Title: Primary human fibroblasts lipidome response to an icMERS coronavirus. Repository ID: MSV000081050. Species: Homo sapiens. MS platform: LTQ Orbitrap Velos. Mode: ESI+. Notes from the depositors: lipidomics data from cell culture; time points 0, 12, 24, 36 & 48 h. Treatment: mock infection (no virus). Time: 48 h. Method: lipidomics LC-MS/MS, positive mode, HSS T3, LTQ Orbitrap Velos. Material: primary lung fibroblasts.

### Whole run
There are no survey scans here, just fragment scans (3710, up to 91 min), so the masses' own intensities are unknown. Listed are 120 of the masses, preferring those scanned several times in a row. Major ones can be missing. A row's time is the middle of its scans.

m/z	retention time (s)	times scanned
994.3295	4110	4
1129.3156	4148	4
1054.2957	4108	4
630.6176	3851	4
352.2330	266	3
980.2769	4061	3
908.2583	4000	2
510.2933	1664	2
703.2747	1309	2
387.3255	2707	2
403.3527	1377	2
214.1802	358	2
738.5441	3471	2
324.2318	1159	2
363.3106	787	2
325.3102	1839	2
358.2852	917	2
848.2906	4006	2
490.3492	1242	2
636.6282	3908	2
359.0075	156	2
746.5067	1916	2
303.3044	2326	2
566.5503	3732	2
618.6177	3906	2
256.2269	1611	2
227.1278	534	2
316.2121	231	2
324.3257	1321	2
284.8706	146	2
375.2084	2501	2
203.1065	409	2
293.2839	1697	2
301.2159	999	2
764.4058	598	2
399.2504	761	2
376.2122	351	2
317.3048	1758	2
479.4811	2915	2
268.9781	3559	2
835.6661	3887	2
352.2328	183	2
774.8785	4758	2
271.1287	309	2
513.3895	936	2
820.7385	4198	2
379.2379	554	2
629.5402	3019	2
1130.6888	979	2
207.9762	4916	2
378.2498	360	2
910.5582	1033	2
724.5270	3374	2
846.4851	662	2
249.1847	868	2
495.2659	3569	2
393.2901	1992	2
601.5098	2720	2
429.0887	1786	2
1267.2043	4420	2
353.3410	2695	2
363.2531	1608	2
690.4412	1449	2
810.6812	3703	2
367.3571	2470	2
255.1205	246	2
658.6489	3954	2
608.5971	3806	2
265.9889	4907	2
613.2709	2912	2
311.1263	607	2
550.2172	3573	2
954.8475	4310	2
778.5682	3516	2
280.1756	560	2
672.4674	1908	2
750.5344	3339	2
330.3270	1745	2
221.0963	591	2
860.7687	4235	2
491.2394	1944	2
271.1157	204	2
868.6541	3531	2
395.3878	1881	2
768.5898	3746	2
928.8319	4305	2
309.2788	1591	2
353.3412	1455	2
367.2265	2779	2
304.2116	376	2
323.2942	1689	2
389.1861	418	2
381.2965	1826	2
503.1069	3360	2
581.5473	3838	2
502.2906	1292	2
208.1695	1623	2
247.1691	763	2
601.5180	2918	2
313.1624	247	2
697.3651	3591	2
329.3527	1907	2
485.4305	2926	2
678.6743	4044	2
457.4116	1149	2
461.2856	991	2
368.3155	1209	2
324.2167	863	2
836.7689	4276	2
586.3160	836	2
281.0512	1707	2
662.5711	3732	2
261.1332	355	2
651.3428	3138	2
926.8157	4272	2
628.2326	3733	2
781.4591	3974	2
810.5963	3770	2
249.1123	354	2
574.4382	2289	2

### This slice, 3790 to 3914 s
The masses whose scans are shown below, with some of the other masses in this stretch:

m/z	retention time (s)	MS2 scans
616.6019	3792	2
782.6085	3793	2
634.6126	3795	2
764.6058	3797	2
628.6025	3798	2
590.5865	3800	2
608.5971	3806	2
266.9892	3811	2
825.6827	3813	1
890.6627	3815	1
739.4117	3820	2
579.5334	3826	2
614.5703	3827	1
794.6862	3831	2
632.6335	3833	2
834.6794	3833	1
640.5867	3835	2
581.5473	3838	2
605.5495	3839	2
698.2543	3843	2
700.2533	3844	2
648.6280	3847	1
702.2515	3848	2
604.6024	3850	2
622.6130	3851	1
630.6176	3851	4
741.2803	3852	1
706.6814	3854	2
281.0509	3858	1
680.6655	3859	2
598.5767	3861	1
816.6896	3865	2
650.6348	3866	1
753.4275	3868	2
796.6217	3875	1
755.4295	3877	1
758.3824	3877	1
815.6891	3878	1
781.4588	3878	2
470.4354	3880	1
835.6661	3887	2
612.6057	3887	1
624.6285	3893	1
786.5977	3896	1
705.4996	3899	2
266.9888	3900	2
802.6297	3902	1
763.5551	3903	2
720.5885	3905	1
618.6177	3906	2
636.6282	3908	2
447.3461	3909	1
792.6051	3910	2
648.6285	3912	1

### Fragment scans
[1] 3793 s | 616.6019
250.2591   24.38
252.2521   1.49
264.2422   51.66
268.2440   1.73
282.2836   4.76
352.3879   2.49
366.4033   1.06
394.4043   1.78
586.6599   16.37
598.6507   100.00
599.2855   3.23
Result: Composition C41H78NO2+; not identified further. A better scan would help confirm this. Some main peaks are unassigned, so the spectrum may be mixed.

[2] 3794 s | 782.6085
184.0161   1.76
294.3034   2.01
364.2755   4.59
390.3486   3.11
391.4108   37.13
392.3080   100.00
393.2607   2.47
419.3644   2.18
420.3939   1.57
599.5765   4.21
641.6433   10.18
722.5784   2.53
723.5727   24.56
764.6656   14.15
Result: Composition C45H85NO7P+; not identified further. Likely class: Glycerophospholipids. A better scan would help confirm this.
Assigned peaks: 599.5765: C41H75O2+

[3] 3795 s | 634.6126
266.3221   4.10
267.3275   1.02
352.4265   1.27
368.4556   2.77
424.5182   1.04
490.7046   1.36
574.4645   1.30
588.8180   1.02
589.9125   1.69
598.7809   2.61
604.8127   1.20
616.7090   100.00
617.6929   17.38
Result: Composition C41H80NO3+; not identified further. A better scan would help confirm this. Some main peaks are unassigned, so the spectrum may be mixed.

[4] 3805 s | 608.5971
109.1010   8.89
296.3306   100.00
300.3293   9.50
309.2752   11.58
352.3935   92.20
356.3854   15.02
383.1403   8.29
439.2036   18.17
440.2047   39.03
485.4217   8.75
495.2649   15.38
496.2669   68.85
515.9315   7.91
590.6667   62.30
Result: Tentative composition C39H78NO3+. A better scan would help confirm this.

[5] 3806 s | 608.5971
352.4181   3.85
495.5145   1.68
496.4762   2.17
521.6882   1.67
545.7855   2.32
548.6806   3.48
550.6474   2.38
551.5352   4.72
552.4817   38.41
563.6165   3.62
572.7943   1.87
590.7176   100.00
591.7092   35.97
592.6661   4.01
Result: Reads as inorganic or metal-containing ion.

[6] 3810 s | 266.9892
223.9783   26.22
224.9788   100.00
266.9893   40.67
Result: Reads as inorganic or metal-containing ion.

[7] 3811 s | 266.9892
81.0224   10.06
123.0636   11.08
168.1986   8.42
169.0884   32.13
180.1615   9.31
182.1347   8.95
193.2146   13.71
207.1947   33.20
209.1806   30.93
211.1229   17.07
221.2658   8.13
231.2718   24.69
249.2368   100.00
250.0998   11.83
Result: Reads as inorganic or metal-containing ion. A better scan would help confirm this.

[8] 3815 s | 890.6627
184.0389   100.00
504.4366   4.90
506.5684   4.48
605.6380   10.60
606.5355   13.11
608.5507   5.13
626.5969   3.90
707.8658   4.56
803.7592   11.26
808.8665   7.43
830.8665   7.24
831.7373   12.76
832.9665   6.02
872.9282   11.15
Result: Tentatively the lipid PC 44:6 (C52H92NO8P, [M+H]+).
Assigned peaks: 184.0389: C11H6NO2+

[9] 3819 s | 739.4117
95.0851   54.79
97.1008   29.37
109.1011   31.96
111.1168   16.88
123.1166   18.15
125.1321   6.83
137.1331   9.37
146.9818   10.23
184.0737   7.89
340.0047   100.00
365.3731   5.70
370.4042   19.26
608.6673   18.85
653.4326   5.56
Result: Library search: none. No confident formula. Low-mass fragments fit 125.1321 C9H17+, 123.1166 C9H15+, 111.1168 C8H15+, 109.1011 C8H13+, 97.1008 C7H13+, 95.0851 C7H11+.

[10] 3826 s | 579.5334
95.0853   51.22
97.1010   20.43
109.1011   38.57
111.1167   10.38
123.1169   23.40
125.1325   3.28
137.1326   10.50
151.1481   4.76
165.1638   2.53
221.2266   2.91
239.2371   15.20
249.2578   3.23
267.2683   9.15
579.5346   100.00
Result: Tentative composition C37H71O4+.
Assigned peaks: 95.0853: C7H11+; 97.1010: C7H13+; 109.1011: C8H13+; 111.1167: C8H15+; 123.1169: C9H15+; 125.1325: C9H17+; 137.1326: C10H17+; 151.1481: C11H19+; 165.1638: C12H21+; 221.2266: C16H29+; 239.2371: C16H31O+; 249.2578: C18H33+; 267.2683: C18H35O+; 579.5346: C37H71O4+ (precursor)

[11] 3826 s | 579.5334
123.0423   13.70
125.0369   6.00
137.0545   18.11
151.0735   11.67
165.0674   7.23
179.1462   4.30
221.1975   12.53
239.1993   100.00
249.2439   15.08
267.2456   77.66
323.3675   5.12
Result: Composition C37H71O4+; not identified further. A better scan would help confirm this.

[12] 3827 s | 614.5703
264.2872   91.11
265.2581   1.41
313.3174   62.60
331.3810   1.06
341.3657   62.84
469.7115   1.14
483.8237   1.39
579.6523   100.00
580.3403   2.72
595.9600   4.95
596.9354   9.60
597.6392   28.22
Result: Composition C37H76NO5+; not identified further. A better scan would help confirm this. Some main peaks are unassigned, so the spectrum may be mixed.

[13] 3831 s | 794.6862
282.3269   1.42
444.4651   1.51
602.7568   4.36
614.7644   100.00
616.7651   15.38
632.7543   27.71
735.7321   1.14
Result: Composition C48H92NO7+; not identified further. A better scan would help confirm this. Some main peaks are unassigned, so the spectrum may be mixed.

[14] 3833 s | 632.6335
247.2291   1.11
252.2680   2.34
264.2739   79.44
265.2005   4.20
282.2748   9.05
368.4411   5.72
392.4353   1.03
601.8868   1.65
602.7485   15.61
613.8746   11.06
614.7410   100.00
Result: Composition C42H82NO2+; not identified further. A better scan would help confirm this. Some main peaks are unassigned, so the spectrum may be mixed.

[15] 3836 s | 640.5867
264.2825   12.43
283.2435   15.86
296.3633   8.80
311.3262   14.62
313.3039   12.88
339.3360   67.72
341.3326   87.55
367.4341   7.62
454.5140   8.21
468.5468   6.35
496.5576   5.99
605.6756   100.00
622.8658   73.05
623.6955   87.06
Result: Tentative composition C39H78NO5+. Some main peaks are unassigned, so the spectrum may be mixed.

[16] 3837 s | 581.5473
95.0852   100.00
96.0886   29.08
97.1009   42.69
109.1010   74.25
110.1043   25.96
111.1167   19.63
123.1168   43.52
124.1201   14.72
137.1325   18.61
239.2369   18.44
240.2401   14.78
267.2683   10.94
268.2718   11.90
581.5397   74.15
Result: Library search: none. No confident formula. Low-mass fragments fit 137.1325 C10H17+, 123.1168 C9H15+, 111.1167 C8H15+, 109.1010 C8H13+, 97.1009 C7H13+, 95.0852 C7H11+.

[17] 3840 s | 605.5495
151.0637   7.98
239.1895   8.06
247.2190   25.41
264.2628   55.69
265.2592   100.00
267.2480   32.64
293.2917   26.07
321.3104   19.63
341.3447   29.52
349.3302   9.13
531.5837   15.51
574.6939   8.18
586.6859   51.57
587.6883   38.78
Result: Composition C39H73O4+; not identified further. A better scan would help confirm this.

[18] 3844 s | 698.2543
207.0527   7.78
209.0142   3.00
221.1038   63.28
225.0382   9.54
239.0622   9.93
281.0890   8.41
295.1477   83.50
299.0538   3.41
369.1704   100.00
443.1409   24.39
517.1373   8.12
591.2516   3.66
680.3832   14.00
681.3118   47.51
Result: Reads as siloxane background ion. A better scan would help confirm this.

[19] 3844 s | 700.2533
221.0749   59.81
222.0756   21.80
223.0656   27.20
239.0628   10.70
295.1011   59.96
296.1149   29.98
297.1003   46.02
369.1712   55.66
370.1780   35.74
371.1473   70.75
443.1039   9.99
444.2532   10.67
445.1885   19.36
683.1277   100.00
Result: Reads as siloxane background ion. A better scan would help confirm this.

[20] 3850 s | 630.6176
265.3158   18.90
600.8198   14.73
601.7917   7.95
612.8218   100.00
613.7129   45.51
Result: Composition C42H80NO2+; not identified further. A better scan would help confirm this. Some main peaks are unassigned, so the spectrum may be mixed.

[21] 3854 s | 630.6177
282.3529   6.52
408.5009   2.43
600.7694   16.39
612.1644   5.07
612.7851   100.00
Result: Composition C42H80NO2+; not identified further. A better scan would help confirm this. Some main peaks are unassigned, so the spectrum may be mixed.

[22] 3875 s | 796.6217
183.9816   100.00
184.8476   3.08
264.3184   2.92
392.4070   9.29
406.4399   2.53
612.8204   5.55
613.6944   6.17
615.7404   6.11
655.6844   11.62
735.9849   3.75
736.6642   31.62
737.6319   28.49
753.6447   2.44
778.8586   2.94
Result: Tentative composition C46H87NO7P+. Some main peaks are unassigned, so the spectrum may be mixed.

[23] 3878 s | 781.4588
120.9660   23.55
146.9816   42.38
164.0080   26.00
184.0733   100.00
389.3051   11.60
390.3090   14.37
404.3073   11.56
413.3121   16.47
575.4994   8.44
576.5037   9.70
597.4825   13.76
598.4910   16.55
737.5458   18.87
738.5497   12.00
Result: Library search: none. No confident formula.

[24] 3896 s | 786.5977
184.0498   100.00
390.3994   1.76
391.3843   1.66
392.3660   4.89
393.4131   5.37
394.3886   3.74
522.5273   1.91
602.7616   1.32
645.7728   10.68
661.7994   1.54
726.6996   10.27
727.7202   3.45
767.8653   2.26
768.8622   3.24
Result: Tentative composition C44H85NO8P+. A better scan would help confirm this.

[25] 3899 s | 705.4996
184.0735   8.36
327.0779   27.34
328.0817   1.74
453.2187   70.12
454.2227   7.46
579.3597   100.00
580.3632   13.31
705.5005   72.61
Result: Tentative composition C45H70O4P+. A better scan would help confirm this.
Candidates for C45H69O4P [M+H]+, with the chance of each: tris(4-nonylphenyl) phosphate, CCCCCCCCCc1ccc(OP(=O)(Oc2ccc(CCCCCCCCC)cc2)Oc2ccc(CCCCCCCCC)cc2)cc1 0.05; tris(2-nonylphenyl) phosphate, CCCCCCCCCc1ccccc1OP(=O)(Oc1ccccc1CCCCCCCCC)Oc1ccccc1CCCCCCCCC 0.05; not listed 0.90
Assigned peaks: 327.0779: C18H16O4P+; 453.2187: C27H34O4P+; 579.3597: C36H52O4P+; 705.5005: C45H70O4P+ (precursor)

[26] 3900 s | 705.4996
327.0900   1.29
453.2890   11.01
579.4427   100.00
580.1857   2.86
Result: Tentative composition C45H70O4P+. A better scan would help confirm this.

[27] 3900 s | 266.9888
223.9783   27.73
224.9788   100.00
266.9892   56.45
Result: Reads as inorganic or metal-containing ion.

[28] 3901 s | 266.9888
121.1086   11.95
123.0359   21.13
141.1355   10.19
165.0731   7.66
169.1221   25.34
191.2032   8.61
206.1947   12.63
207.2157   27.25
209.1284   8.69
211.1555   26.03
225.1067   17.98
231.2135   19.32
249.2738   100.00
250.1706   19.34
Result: Reads as inorganic or metal-containing ion. A better scan would help confirm this.

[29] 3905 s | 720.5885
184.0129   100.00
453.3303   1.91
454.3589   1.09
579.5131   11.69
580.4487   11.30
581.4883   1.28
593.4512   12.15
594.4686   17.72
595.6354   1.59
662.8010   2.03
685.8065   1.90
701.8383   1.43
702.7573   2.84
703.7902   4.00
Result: Tentative composition C40H83NO7P+.
Assigned peaks: 579.5131: C33H72O5P+; 593.4512: C32H66O7P+

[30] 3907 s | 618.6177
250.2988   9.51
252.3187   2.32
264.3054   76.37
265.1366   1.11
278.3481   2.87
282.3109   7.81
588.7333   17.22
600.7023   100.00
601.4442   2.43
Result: Reads as inorganic or metal-containing ion.

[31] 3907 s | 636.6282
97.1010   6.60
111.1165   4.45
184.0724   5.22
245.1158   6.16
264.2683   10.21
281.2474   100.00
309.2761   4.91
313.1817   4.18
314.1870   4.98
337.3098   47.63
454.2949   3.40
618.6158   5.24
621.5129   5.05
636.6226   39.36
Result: Probably Cer 41:1;O2, C41H81NO3, as [M+H]+.
Assigned peaks: 97.1010: C7H13+; 111.1165: C8H15+; 264.2683: C18H34N+; 281.2474: C18H33O2+; 337.3098: C22H41O2+; 618.6158: C41H80NO2+ loss of H2O; 636.6226: C41H82NO3+ (precursor)

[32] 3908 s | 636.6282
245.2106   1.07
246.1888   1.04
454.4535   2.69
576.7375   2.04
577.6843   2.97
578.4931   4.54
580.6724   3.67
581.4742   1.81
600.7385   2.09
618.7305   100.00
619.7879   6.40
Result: Composition C41H82NO3+; not identified further. A better scan would help confirm this. Some main peaks are unassigned, so the spectrum may be mixed.

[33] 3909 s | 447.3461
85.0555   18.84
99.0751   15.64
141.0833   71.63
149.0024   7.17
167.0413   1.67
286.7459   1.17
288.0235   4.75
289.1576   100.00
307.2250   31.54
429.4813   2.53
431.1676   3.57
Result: Likely formula C28H46O4 ([M+H]+, ion C28H47O4+). Some main peaks are unassigned, so the spectrum may be mixed.

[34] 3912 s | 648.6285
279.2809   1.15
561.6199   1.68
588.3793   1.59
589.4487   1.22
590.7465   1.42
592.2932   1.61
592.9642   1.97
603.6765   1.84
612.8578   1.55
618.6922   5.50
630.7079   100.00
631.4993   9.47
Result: Composition C42H82NO3+; not identified further. A better scan would help confirm this. Some main peaks are unassigned, so the spectrum may be mixed.

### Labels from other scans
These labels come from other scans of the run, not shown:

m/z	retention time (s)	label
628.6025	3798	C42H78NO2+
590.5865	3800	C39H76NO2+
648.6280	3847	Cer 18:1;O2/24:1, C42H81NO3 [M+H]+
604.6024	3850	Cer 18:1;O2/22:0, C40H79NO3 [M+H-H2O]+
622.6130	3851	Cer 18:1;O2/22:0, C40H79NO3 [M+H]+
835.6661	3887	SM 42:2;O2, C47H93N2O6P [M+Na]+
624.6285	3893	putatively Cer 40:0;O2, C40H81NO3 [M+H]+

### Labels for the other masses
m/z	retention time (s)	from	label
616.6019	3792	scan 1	probably C41H78NO2+ (the spectrum may be mixed)
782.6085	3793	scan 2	probably C45H85NO7P+
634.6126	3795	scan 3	probably C41H80NO3+ (the spectrum may be mixed)
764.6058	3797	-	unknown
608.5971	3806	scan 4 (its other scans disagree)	tentatively C39H78NO3+
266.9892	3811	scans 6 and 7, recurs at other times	probably an inorganic or metal-containing ion (perhaps background, or a peak's tail)
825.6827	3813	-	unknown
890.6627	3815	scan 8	tentatively PC 44:6, C52H92NO8P [M+H]+
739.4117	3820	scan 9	unknown
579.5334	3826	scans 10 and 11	tentatively C37H71O4+
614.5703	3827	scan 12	probably C37H76NO5+ (the spectrum may be mixed)
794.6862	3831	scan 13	probably C48H92NO7+ (the spectrum may be mixed)
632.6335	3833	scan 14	probably C42H82NO2+ (the spectrum may be mixed)
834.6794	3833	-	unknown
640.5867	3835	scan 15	tentatively C39H78NO5+ (the spectrum may be mixed)
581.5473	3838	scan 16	unknown
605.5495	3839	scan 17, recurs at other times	probably C39H73O4+ (perhaps background, or a peak's tail)
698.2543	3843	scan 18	probably a siloxane background ion
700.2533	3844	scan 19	probably a siloxane background ion
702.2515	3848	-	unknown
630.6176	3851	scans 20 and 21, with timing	probably [M+H-H2O]+ of the molecule that gives 648.6280 (Cer 18:1;O2/24:1)
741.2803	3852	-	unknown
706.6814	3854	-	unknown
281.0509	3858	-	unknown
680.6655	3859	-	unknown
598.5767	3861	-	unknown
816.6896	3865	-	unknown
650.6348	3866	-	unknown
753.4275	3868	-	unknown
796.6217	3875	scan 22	tentatively C46H87NO7P+ (the spectrum may be mixed)
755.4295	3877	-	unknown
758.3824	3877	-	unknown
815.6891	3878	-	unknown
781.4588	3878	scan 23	unknown
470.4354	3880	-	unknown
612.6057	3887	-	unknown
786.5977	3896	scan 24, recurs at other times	tentatively C44H85NO8P+ (perhaps background, or a peak's tail)
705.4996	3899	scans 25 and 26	tentatively C45H70O4P+
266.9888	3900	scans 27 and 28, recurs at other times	probably an inorganic or metal-containing ion (perhaps background, or a peak's tail)
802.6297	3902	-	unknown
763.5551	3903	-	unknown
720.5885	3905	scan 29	tentatively C40H83NO7P+
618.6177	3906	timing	probably [M+H-H2O]+ of the molecule that gives 636.6282 (likely Cer 41:1;O2)
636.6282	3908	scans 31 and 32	likely Cer 41:1;O2, C41H81NO3 [M+H]+
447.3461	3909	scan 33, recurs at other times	probably C28H46O4 [M+H]+ (the spectrum may be mixed) (perhaps background, or a peak's tail)
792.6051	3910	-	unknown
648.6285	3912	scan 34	probably C42H82NO3+ (the spectrum may be mixed)

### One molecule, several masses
- At 3847 s, 2 masses probably come from one molecule, Cer 18:1;O2/24:1 (C42H81NO3): 648.6280 [M+H]+ and 630.6176 [M+H-H2O]+.
- At 3908 s, 2 masses probably come from one molecule, likely Cer 41:1;O2 (C41H81NO3): 636.6282 [M+H]+ and 618.6177 [M+H-H2O]+.